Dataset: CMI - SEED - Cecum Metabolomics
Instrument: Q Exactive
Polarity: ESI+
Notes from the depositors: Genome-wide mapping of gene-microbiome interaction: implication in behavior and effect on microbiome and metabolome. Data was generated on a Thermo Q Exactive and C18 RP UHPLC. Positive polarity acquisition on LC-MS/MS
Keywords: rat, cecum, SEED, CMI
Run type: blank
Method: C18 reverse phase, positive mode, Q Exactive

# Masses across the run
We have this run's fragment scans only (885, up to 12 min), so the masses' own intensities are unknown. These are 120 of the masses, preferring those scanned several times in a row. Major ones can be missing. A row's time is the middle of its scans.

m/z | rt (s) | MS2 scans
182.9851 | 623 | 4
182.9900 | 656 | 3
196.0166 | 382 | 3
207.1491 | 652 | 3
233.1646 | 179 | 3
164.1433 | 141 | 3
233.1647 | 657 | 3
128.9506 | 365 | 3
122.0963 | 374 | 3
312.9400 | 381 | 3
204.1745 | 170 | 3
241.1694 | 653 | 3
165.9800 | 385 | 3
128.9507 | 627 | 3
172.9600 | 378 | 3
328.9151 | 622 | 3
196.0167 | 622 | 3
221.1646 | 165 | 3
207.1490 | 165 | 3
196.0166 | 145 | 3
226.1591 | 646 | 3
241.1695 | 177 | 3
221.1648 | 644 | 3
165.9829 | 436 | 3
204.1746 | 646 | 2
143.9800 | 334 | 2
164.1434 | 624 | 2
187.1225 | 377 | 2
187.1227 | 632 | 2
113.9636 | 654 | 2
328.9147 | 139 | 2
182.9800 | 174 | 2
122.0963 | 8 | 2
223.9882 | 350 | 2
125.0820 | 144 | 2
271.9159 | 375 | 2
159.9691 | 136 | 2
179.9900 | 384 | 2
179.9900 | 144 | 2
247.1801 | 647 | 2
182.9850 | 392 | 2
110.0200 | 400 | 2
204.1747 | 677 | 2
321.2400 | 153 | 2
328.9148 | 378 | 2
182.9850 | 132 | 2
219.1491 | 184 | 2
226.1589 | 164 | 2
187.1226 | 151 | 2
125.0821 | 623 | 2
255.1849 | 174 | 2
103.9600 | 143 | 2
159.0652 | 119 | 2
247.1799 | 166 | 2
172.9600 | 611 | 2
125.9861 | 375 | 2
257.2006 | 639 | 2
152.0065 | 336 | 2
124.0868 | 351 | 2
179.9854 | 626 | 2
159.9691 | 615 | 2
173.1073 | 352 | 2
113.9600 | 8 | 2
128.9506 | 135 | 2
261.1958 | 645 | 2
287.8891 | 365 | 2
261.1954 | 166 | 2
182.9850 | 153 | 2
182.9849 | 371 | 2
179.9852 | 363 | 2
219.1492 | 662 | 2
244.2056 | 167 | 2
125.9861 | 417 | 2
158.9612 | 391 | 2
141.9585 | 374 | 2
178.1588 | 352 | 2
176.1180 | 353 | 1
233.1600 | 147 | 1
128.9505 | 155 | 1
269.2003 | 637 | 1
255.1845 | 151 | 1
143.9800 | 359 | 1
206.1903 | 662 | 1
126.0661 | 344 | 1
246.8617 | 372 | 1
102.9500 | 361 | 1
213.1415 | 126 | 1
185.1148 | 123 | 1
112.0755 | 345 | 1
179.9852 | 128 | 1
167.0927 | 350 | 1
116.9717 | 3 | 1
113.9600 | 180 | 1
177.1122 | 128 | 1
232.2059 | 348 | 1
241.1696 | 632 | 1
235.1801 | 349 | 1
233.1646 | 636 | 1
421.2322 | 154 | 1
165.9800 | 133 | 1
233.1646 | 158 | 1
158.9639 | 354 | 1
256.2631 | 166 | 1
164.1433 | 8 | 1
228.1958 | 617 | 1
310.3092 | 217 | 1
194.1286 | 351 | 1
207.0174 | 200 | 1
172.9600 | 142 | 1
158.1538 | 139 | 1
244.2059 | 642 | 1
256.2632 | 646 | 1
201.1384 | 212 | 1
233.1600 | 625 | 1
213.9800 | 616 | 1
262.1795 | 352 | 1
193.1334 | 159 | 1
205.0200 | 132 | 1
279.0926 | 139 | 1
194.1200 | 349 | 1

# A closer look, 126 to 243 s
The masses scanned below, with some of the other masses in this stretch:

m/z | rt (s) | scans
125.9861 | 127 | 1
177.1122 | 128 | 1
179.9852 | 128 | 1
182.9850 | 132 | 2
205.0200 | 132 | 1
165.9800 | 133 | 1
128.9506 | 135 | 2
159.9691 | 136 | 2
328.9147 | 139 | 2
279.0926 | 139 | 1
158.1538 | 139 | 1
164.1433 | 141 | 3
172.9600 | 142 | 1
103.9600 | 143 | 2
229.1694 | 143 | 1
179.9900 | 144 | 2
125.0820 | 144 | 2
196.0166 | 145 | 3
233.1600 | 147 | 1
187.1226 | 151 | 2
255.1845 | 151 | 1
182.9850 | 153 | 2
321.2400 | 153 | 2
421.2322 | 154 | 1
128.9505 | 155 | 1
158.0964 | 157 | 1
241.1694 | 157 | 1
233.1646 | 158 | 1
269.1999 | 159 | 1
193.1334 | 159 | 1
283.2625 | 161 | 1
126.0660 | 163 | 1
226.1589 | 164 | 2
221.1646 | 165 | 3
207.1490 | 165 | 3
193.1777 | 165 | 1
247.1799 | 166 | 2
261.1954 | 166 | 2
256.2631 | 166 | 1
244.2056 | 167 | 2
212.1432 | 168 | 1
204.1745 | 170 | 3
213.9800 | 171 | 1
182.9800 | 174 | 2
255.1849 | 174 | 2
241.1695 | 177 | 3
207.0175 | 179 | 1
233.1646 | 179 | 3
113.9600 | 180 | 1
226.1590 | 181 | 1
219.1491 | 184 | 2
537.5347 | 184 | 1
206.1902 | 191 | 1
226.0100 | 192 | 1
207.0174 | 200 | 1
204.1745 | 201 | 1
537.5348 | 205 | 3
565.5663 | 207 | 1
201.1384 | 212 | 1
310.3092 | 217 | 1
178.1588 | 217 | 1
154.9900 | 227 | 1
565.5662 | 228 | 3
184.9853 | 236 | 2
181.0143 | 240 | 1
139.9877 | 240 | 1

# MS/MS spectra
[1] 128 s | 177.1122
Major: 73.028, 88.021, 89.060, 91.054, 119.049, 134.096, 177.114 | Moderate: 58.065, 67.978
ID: Best ion formula, uncertain: C8H17O4+.

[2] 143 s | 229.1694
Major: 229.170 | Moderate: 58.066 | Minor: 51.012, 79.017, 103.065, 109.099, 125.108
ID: Best ion formula, uncertain: C15H21N2+.
Annotated peaks:
229.170: C15H21N2+ precursor
125.108: C7H13N2+
58.066: C3H8N+

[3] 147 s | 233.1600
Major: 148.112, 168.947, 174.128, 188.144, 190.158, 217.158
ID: No confident match or formula.

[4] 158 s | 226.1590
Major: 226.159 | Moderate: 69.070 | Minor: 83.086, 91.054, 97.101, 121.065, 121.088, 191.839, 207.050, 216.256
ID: The ion is C16H20N+.
Annotated peaks:
226.159: C16H20N+ precursor
121.088: C8H11N+•
97.101: C7H13+
91.054: C7H7+
83.086: C6H11+
69.070: C5H9+

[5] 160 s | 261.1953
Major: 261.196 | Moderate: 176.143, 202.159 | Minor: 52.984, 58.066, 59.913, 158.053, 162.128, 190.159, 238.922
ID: Likely formula C16H24N2O ([M+H]+, ion C16H25N2O+). This scan alone may not settle the call.
Annotated peaks:
261.196: C16H25N2O+ precursor
202.159: C14H20N+ loss of C2H5NO
190.159: C13H20N+ loss of C3H5NO
176.143: C12H18N+ loss of C4H7NO
162.128: C11H16N+ loss of C5H9NO
58.066: C3H8N+

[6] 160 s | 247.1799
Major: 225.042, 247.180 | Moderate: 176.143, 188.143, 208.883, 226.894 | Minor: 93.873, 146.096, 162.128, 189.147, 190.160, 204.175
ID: Likely siloxane background ion.

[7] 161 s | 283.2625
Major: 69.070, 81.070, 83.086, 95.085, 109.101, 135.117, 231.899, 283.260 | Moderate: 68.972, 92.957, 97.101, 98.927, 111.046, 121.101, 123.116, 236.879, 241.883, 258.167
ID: The ion is C18H35O2+.
Annotated peaks:
283.260: C18H35O2+ precursor
135.117: C10H15+
123.116: C9H15+
121.101: C9H13+
109.101: C8H13+
97.101: C7H13+
95.085: C7H11+
83.086: C6H11+
81.070: C6H9+
69.070: C5H9+

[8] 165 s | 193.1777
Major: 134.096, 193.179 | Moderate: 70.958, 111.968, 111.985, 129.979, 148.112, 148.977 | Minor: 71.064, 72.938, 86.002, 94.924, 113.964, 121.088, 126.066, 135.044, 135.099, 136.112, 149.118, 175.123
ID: Best ion formula, uncertain: C13H22N+. The selected precursor is its M+1 isotope peak.

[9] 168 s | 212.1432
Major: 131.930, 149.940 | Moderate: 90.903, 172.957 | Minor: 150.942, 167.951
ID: Likely inorganic or metal-containing ion.

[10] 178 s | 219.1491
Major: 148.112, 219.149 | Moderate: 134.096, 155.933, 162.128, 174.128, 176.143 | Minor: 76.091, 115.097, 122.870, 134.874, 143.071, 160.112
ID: Likely formula C13H18N2O ([M+H]+, ion C13H19N2O+).
Annotated peaks:
219.149: C13H19N2O+ precursor
176.143: C12H18N+ loss of HNCO
174.128: C12H16N+ loss of CH3NO
162.128: C11H16N+ loss of C2H3NO
160.112: C11H14N+ loss of C2H5NO
148.112: C10H14N+ loss of C3H5NO
134.096: C9H12N+ loss of C4H7NO

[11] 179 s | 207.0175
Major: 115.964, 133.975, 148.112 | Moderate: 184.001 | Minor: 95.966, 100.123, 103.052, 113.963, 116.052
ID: Likely inorganic or metal-containing ion.

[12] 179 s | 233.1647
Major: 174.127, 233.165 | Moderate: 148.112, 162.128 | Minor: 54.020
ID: The ion is C14H21N2O+.
Annotated peaks:
233.165: C14H21N2O+ precursor
174.127: C12H16N+ loss of C2H5NO
162.128: C11H16N+ loss of C3H5NO
148.112: C10H14N+ loss of C4H7NO

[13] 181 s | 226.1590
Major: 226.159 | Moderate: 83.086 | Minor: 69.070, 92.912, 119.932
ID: The ion is C16H20N+.
Annotated peaks:
226.159: C16H20N+ precursor
83.086: C6H11+
69.070: C5H9+

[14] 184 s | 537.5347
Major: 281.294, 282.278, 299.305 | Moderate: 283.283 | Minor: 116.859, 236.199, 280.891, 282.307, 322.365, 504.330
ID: Likely formula C34H68N2O2 ([M+H]+, ion C34H69N2O2+). Class: Fatty Acyls.
Candidates for C34H68N2O2 [M+H]+, with the chance of each:
58% N-[2-(hexadecanoylamino)ethyl]hexadecanamide, CCCCCCCCCCCCCCCC(=O)NCCNC(=O)CCCCCCCCCCCCCCC
42% something else
Annotated peaks:
299.305: C18H39N2O+
282.278: C18H36NO+
281.294: C18H37N2+

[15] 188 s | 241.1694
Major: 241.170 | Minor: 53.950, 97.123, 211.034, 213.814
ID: Best ion formula, uncertain: C16H21N2+. This scan alone may not settle the call.

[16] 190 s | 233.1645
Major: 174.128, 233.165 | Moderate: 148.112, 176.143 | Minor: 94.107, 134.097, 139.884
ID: Likely formula C14H20N2O ([M+H]+, ion C14H21N2O+).
Annotated peaks:
233.165: C14H21N2O+ precursor
176.143: C12H18N+ loss of C2H3NO
174.128: C12H16N+ loss of C2H5NO
148.112: C10H14N+ loss of C4H7NO
134.097: C9H12N+ loss of C5H9NO

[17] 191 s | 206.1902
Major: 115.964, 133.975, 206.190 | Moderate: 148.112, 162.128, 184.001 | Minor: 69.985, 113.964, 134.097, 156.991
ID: No confident match or formula.

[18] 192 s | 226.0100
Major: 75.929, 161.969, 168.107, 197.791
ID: Likely inorganic or metal-containing ion.

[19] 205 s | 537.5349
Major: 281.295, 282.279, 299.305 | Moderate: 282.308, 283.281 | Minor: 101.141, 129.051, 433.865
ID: Likely formula C34H68N2O2 ([M+H]+, ion C34H69N2O2+). Class: Fatty Acyls.
Candidates for C34H68N2O2 [M+H]+, with the chance of each:
58% N-[2-(hexadecanoylamino)ethyl]hexadecanamide, CCCCCCCCCCCCCCCC(=O)NCCNC(=O)CCCCCCCCCCCCCCC
42% something else
Annotated peaks:
299.305: C18H39N2O+
282.279: C18H36NO+
281.295: C18H37N2+

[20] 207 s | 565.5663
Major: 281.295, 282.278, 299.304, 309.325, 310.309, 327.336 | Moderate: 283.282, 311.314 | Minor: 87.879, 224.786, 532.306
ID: Likely formula C36H72N2O2 ([M+H]+, ion C36H73N2O2+). Class: Fatty Acyls.
Candidates for C36H72N2O2 [M+H]+, with the chance of each:
57% N-[2-(hexadecanoylamino)ethyl]octadecanamide, CCCCCCCCCCCCCCCCCC(=O)NCCNC(=O)CCCCCCCCCCCCCCC
43% something else
Annotated peaks:
327.336: C20H43N2O+
309.325: C20H41N2+
282.278: C18H36NO+
281.295: C18H37N2+

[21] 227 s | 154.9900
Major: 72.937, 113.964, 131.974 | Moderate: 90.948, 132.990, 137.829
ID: Likely inorganic or metal-containing ion.

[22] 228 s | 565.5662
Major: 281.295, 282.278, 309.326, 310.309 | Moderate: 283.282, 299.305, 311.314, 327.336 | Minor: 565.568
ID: Likely formula C36H72N2O2 ([M+H]+, ion C36H73N2O2+). Class: Fatty Acyls.
Candidates for C36H72N2O2 [M+H]+, with the chance of each:
57% N-[2-(hexadecanoylamino)ethyl]octadecanamide, CCCCCCCCCCCCCCCCCC(=O)NCCNC(=O)CCCCCCCCCCCCCCC
43% something else
Annotated peaks:
565.568: C36H73N2O2+ precursor
327.336: C20H43N2O+
310.309: C20H40NO+
309.326: C20H41N2+
299.305: C18H39N2O+
282.278: C18H36NO+
281.295: C18H37N2+

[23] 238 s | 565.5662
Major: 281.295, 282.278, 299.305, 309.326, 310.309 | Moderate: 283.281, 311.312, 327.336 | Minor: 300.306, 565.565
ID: Likely formula C36H72N2O2 ([M+H]+, ion C36H73N2O2+).
Candidates for C36H72N2O2 [M+H]+, with the chance of each:
57% N-[2-(hexadecanoylamino)ethyl]octadecanamide, CCCCCCCCCCCCCCCCCC(=O)NCCNC(=O)CCCCCCCCCCCCCCC
43% something else
Annotated peaks:
565.565: C36H73N2O2+ precursor
327.336: C20H43N2O+
310.309: C20H40NO+
309.326: C20H41N2+
299.305: C18H39N2O+
282.278: C18H36NO+
281.295: C18H37N2+

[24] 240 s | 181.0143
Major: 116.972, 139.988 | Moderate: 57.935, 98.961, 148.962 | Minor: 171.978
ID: Likely inorganic or metal-containing ion.

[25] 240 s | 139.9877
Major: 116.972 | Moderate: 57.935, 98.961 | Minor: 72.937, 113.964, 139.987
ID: Likely inorganic or metal-containing ion.

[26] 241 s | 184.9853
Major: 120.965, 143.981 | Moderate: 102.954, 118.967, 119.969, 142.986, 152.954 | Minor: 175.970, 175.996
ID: Likely inorganic or metal-containing ion.

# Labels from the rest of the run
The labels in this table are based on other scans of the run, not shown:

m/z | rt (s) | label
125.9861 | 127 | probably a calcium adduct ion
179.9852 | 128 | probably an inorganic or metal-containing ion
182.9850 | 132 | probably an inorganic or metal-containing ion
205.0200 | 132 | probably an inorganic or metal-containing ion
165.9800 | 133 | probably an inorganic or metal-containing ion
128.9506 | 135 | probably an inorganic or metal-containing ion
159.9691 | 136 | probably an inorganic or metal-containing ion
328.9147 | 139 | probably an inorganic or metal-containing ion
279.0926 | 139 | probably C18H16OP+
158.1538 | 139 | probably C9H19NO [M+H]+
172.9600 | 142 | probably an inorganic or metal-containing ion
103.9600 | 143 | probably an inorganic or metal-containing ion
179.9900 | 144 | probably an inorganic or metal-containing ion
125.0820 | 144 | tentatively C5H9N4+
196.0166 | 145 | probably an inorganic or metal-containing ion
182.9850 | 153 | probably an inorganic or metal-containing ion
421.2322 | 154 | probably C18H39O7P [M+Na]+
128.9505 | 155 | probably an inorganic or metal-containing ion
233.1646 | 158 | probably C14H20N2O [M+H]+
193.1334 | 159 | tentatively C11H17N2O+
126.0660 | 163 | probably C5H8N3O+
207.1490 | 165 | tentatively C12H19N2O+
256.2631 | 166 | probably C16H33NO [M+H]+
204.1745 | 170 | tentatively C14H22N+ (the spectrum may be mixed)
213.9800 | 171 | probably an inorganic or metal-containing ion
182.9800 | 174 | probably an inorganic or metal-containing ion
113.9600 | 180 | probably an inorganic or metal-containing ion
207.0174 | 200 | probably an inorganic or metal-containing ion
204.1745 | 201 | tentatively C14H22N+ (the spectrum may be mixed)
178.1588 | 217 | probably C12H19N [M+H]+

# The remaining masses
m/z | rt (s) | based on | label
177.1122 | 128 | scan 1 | tentatively C8H17O4+
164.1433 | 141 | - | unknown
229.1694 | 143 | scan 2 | tentatively C15H21N2+
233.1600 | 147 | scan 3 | unknown
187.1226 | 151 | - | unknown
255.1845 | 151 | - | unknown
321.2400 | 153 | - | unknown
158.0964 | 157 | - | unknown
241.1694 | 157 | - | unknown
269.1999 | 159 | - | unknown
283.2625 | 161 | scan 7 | C18H35O2+
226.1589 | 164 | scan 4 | C16H20N+
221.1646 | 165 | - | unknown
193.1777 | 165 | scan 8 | perhaps an isotope peak of C13H22N+
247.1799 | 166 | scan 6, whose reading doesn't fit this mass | unknown
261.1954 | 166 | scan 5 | probably C16H24N2O [M+H]+
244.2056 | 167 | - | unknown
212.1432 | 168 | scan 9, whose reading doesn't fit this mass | unknown
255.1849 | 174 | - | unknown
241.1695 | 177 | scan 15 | tentatively C16H21N2+
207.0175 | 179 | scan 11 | probably an inorganic or metal-containing ion
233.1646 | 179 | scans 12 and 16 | probably C14H20N2O [M+H]+
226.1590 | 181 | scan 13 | C16H20N+
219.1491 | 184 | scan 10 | probably C13H18N2O [M+H]+
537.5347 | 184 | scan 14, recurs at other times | probably C34H68N2O2 [M+H]+ (perhaps background, or a peak's tail)
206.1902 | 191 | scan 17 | unknown
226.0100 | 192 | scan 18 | probably an inorganic or metal-containing ion
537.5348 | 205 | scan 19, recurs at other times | probably C34H68N2O2 [M+H]+ (perhaps background, or a peak's tail)
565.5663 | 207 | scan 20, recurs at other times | probably C36H72N2O2 [M+H]+ (perhaps background, or a peak's tail)
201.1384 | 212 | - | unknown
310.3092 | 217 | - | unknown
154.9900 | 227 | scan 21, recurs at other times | probably an inorganic or metal-containing ion (perhaps background, or a peak's tail)
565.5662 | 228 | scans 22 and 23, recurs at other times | probably C36H72N2O2 [M+H]+ (perhaps background, or a peak's tail)
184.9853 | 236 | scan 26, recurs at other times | probably an inorganic or metal-containing ion (perhaps background, or a peak's tail)
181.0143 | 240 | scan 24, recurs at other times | probably an inorganic or metal-containing ion (perhaps background, or a peak's tail)
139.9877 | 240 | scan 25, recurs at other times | probably an inorganic or metal-containing ion (perhaps background, or a peak's tail)